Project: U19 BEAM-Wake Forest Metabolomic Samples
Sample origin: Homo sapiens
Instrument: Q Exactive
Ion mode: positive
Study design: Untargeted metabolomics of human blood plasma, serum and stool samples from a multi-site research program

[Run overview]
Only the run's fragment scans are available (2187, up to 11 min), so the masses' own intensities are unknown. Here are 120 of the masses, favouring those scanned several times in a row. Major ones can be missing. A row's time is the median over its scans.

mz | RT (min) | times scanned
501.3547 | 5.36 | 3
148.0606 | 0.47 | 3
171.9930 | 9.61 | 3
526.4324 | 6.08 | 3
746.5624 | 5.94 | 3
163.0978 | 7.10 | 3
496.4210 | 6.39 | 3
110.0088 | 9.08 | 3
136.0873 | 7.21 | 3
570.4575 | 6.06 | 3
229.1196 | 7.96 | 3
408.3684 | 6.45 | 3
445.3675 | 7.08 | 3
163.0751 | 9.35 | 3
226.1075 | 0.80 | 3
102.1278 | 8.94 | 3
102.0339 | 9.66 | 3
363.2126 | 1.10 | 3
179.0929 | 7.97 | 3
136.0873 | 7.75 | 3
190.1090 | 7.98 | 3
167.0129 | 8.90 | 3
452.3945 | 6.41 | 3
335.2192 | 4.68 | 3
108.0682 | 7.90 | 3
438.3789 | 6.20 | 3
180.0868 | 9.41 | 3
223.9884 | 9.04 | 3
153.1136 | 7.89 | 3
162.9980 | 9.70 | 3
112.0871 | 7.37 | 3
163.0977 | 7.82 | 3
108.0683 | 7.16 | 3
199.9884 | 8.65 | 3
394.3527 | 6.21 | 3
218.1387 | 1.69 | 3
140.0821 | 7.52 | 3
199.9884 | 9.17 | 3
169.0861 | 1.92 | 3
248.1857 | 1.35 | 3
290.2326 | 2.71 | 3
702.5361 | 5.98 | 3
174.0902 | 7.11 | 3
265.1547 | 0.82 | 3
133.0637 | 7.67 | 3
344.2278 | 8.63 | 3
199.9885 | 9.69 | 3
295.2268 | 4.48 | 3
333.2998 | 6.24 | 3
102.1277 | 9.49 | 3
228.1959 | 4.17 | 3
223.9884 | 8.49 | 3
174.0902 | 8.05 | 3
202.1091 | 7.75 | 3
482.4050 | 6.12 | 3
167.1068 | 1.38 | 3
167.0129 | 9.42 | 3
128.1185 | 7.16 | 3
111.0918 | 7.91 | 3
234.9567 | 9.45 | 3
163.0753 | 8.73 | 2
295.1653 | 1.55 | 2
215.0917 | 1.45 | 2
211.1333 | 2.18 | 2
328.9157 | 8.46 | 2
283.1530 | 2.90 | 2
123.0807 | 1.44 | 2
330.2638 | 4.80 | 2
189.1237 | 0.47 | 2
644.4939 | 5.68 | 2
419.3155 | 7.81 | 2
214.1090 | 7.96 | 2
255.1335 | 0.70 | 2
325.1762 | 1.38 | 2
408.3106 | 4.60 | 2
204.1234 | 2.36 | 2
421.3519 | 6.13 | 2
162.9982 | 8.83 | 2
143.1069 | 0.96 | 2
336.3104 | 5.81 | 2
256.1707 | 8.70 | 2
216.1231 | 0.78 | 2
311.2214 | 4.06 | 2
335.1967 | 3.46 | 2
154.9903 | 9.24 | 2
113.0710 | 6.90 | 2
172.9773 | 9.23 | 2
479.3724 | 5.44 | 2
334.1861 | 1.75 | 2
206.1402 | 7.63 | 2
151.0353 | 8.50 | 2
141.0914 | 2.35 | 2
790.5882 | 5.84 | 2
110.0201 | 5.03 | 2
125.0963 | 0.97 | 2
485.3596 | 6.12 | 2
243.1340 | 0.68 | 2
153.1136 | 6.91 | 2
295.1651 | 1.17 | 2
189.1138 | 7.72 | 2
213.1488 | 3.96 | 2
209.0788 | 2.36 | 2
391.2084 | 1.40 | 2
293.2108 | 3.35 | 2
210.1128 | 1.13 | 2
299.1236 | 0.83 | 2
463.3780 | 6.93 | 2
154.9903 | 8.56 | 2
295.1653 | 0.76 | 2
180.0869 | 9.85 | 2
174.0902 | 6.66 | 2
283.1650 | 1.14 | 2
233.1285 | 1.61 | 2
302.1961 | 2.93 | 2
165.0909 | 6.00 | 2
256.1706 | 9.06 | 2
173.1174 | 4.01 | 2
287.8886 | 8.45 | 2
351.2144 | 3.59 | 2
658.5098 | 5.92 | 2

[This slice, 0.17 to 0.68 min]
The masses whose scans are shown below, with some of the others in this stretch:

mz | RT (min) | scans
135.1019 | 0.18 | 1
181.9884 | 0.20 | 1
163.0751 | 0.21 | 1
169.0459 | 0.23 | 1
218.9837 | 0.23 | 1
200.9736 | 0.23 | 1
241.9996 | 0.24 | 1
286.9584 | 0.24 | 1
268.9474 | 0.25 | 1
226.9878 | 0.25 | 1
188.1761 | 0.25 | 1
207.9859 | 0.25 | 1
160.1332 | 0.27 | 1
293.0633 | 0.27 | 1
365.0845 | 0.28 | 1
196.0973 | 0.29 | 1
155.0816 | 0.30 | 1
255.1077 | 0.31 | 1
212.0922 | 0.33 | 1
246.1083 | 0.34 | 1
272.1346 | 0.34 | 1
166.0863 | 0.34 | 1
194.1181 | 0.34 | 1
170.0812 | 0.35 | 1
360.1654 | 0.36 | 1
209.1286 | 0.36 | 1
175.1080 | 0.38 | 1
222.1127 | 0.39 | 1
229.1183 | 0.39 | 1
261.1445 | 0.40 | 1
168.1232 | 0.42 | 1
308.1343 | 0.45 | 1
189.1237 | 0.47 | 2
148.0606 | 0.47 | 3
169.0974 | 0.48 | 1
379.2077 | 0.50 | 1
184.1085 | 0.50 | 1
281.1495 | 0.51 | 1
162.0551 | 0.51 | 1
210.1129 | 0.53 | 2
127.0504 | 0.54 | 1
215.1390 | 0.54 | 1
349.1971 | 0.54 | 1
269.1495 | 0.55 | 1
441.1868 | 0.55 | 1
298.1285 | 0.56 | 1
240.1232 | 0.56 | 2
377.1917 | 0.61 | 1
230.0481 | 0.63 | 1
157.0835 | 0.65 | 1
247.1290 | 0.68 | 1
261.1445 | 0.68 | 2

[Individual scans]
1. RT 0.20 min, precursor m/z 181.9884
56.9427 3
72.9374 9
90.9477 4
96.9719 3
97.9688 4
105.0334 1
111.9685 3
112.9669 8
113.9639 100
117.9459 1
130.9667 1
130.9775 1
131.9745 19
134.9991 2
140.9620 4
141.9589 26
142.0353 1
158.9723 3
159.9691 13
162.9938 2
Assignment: Likely inorganic or metal-containing ion.

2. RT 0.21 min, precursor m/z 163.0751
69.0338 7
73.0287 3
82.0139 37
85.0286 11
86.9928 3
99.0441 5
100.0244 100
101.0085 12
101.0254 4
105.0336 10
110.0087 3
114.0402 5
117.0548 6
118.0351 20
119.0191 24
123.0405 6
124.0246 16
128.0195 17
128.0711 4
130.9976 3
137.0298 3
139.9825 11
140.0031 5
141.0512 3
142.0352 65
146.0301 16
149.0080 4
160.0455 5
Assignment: Tentative composition C10H11O2+. A better scan would help confirm this. Some main peaks are unassigned, so the spectrum may be mixed.

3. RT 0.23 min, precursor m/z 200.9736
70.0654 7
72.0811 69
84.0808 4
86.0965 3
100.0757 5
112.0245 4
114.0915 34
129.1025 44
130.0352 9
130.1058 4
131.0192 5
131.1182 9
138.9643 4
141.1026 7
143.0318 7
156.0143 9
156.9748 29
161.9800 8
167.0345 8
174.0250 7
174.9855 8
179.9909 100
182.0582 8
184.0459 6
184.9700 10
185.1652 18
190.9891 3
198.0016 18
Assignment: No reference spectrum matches. No confident formula.

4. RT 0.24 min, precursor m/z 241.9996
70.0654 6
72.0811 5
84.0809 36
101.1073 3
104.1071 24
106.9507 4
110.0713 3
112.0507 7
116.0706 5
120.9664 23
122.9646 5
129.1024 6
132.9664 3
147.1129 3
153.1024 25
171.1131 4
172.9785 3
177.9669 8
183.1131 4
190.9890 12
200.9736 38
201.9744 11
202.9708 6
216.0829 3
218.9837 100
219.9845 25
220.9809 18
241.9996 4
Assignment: Likely inorganic or metal-containing ion. A better scan would help confirm this.

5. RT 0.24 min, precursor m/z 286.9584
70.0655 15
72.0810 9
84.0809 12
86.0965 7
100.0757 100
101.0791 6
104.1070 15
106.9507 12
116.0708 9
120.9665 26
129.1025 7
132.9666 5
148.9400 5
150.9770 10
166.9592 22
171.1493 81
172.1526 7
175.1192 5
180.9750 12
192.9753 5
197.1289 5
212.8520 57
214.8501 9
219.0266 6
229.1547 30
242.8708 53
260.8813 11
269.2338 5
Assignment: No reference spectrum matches. No confident formula. By mass alone: 86.0965 C5H12N+, 84.0809 C5H10N+, 72.0810 C4H10N+, 70.0655 C4H8N+.

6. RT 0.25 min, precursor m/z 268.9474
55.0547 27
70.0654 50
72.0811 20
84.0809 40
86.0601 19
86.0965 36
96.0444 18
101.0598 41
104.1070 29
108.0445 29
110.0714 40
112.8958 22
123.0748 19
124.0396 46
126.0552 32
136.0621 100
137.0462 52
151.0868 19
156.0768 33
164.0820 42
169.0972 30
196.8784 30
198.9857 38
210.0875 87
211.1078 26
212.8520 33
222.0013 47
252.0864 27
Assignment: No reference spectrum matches. No confident formula. By mass alone: 55.0547 C4H7+.

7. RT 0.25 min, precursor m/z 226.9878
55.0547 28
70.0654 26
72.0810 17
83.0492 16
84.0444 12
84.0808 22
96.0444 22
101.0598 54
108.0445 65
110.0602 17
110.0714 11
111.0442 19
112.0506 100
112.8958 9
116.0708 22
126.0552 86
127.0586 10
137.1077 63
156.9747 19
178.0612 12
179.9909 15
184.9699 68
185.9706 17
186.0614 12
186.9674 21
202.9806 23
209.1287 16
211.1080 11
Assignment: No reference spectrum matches. No confident formula.

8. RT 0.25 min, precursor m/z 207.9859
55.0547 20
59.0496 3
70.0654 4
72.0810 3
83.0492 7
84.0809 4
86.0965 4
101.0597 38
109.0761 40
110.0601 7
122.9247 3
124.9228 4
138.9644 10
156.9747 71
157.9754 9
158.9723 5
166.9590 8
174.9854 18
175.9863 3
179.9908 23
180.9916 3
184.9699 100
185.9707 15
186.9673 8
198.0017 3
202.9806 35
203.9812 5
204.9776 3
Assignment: Likely inorganic or metal-containing ion. A better scan would help confirm this.

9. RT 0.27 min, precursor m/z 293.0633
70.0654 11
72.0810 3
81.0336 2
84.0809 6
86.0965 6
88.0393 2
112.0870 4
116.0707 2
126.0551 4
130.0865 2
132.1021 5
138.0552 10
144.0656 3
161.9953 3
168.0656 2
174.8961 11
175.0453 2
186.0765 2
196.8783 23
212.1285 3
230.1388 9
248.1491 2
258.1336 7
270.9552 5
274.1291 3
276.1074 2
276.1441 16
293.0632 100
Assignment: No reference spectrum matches. No confident formula. By mass alone: 138.0552 C7H8NO2+, 132.1021 C6H14NO2+, 86.0965 C5H12N+, 84.0809 C5H10N+, 70.0654 C4H8N+.

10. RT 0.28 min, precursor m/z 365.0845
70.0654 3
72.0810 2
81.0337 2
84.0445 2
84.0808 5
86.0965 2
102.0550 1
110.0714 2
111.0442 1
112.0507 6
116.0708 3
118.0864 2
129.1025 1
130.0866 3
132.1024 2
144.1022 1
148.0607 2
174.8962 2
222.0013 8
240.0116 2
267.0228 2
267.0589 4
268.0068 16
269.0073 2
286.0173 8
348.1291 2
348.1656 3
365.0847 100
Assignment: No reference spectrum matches. No confident formula. By mass alone: 130.0866 C6H12NO2+, 116.0708 C5H10NO2+, 112.0507 C4H6N3O+, 84.0808 C5H10N+, 70.0654 C4H8N+.

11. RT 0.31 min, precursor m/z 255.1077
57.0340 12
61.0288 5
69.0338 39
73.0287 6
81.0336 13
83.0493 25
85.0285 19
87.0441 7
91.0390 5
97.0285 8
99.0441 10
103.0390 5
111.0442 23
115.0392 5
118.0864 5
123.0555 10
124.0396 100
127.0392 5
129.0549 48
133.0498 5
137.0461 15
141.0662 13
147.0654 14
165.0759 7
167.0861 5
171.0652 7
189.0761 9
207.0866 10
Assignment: C9H19O8+; most likely C9H18O8 as [M+H]+. No structure assigned.
Possible structures for C9H18O8 [M+H]+ (probability): CC(OCC(O)C(O)C(O)C(O)CO)C(=O)O: 11%; CC(O)C(=O)OCC(O)C(O)C(O)C(O)CO: 9%; O=C(CCO)OCC(O)C(O)C(O)C(O)CO (in silico): 8%; not listed: 72%

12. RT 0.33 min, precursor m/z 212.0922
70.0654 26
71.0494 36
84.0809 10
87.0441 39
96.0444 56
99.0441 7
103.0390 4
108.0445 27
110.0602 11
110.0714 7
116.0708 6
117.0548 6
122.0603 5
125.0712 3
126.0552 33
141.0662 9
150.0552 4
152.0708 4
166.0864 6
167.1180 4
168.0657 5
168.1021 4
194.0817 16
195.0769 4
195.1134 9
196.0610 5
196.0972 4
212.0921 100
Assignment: C10H14NO4+; most likely C10H13NO4 as [M+H]+. No structure assigned.

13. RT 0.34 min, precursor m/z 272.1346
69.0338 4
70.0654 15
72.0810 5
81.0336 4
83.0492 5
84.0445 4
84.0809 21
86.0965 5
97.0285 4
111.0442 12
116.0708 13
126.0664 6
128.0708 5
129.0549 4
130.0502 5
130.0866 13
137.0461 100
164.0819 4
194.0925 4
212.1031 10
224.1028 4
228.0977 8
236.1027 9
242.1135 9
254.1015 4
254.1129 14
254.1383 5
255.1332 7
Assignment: Elutes with scan 11, and the two masses fit one molecule, C9H18O8, as [M+H]+ there and [M+NH4]+ here. Without that clue: Tentative composition C10H18N5O4+. A better scan would help confirm this.

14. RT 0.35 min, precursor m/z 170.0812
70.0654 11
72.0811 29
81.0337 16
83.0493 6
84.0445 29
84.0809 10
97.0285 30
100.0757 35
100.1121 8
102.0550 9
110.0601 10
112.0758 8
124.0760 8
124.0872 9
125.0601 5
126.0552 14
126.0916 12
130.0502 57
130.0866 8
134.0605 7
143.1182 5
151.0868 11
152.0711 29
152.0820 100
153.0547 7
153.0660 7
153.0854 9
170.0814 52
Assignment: Composition C8H12NO3+; not identified further.

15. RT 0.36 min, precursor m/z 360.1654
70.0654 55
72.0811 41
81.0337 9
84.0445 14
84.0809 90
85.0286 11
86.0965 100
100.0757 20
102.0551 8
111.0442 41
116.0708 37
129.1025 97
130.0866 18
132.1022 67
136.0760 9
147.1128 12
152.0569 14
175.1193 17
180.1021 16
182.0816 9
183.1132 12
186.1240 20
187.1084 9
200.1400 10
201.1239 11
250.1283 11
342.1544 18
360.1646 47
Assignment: Peaks explained: 132.1022 C6H14NO2+, 111.0442 C6H7O2+, 86.0965 C5H12N+, 84.0809 C5H10N+, 72.0811 C4H10N+, 70.0654 C4H8N+. Tentative composition C16H26NO8+.

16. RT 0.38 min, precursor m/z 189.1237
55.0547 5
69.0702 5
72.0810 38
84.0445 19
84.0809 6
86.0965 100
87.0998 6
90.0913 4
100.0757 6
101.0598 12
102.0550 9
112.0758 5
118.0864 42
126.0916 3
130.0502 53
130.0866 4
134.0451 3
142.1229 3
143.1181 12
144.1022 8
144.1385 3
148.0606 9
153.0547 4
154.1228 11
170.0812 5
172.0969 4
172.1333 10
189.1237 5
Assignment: C8H17N2O3+; most likely C8H16N2O3 as [M+H]+. No structure assigned. Class: Carboxylic acids and derivatives.
Possible structures for C8H16N2O3 [M+H]+ (probability): Ala-Val, CC(N)C(=O)NC(C(=O)O)C(C)C: 14%; 2-(3-aminopropanoylamino)-3-methylbutanoic acid, CC(C)C(NC(=O)CCN)C(=O)O: 4%; not listed: 82%

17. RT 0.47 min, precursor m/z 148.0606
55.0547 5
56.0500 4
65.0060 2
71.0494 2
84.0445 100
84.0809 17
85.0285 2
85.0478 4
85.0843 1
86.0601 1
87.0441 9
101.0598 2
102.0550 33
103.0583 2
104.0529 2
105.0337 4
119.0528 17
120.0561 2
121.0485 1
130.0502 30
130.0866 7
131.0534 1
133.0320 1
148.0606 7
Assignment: Losses: H2O (water) to 130.0502, CH2O2 (formic acid (or H2O + CO)) to 102.0550. Level 3: C5H9NO4 | [M+H]+ | glutamic acid or isomer | NC(CCC(=O)O)C(=O)O

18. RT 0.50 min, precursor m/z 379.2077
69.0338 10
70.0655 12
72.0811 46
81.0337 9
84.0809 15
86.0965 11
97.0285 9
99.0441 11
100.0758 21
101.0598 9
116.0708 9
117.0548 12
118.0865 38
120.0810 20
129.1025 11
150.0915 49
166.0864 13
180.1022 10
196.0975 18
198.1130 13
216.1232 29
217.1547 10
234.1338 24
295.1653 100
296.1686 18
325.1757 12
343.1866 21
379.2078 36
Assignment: C16H31N2O8+; most likely C16H30N2O8 as [M+H]+. No structure assigned. Class: Carboxylic acids and derivatives.
Possible structures for C16H30N2O8 [M+H]+ (probability): CC(C)C(NC(=O)C(NCC(=O)C(O)C(O)C(O)CO)C(C)C)C(=O)O (in silico): 12%; CC(C)C(NC(=O)C(NCC1(O)OC(CO)C(O)C1O)C(C)C)C(=O)O (in silico): 4%; not listed: 84%

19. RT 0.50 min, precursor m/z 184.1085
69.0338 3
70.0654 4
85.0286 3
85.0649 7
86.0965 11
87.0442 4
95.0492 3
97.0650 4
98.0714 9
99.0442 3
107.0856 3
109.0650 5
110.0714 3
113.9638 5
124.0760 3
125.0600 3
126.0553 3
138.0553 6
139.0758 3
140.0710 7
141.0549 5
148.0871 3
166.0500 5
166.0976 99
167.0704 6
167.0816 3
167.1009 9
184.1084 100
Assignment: Assigned ions: 166.0976 C8H12N3O+, 86.0965 C5H12N+. C8H14N3O2+; most likely C8H13N3O2 as [M+H]+. No structure assigned.
Possible structures for C8H13N3O2 [M+H]+ (probability): 4-[(1-methylimidazol-2-yl)amino]butanoic acid, Cn1ccnc1NCCCC(=O)O: 19%; not listed: 81%

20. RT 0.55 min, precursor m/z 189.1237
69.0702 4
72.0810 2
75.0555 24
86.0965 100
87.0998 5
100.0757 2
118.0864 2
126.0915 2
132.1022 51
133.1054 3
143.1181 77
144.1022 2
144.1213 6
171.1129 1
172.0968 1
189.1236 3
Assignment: C8H17N2O3+; most likely C8H16N2O3 as [M+H]+. No structure assigned.
Possible structures for C8H16N2O3 [M+H]+ (probability): Gly-Ile, CCC(C)C(NC(=O)CN)C(=O)O: 15%; Gly-Leu, CC(C)CC(NC(=O)CN)C(=O)O: 12%; not listed: 73%

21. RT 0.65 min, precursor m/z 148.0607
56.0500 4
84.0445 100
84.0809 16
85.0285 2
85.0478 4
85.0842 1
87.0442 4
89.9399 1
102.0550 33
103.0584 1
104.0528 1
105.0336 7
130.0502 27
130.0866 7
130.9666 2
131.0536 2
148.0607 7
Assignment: Level 2: glutamic acid | C5H9NO4 | [M+H]+ | NC(CCC(=O)O)C(=O)O Stereochemistry is not determined.

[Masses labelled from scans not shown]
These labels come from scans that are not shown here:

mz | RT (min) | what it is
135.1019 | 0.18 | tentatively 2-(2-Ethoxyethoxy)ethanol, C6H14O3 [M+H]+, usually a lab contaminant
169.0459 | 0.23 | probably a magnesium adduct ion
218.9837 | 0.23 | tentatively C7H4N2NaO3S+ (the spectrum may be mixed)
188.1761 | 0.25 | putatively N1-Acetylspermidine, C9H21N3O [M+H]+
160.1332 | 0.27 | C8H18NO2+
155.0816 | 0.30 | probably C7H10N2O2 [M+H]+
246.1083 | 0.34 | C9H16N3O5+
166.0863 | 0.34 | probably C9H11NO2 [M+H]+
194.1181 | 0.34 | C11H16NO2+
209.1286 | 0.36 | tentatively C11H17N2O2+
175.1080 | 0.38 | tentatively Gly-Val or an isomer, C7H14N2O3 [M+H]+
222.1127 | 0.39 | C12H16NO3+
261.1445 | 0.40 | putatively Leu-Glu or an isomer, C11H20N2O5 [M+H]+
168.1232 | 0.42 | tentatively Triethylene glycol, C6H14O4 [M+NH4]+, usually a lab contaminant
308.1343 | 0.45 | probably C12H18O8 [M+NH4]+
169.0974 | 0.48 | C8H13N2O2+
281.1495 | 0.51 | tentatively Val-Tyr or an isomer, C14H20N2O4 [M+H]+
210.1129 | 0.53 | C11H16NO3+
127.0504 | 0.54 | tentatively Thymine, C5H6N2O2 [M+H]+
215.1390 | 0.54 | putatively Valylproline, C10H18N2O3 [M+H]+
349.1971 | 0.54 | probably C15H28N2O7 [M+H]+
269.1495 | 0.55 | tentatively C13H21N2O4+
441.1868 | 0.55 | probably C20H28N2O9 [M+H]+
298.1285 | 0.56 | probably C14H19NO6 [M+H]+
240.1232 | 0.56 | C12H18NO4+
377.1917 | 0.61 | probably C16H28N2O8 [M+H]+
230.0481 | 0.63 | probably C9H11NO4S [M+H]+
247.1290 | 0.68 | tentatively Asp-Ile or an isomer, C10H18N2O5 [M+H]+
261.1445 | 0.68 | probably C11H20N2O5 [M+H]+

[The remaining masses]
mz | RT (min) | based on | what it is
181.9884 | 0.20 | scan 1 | probably an inorganic or metal-containing ion
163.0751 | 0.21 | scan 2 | tentatively C10H11O2+ (the spectrum may be mixed)
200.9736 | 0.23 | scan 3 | unknown
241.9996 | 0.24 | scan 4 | probably an inorganic or metal-containing ion
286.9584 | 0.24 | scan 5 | unknown
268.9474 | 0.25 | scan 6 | unknown
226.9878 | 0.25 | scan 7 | unknown
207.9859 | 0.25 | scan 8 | probably an inorganic or metal-containing ion
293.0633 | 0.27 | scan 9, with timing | probably [M+K]+ of the molecule that gives 255.1077 (C9H18O8)
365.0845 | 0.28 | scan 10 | unknown
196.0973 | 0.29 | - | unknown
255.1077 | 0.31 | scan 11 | probably C9H18O8 [M+H]+
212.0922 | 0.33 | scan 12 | probably C10H13NO4 [M+H]+
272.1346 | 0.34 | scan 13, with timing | tentatively C10H18N5O4+, though it may just be [M+NH4]+ of the molecule that gives 255.1077 (C9H18O8)
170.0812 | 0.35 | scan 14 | C8H12NO3+
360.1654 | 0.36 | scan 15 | tentatively C16H26NO8+
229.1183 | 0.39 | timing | probably [M+NH4]+ of the molecule that gives 212.0922 (C10H13NO4)
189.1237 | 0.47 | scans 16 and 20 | probably C8H16N2O3 [M+H]+
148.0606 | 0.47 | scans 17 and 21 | putatively glutamic acid, C5H9NO4 [M+H]+
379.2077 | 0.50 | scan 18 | probably C16H30N2O8 [M+H]+
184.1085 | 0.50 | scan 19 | probably C8H13N3O2 [M+H]+
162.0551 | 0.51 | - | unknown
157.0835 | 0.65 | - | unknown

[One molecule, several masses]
- At 0.31 min, 2 masses probably come from one molecule, C9H18O8: 255.1077 [M+H]+ and 293.0633 [M+K]+.
- At 0.33 min, 2 masses probably come from one molecule, C10H13NO4: 212.0922 [M+H]+ and 229.1183 [M+NH4]+.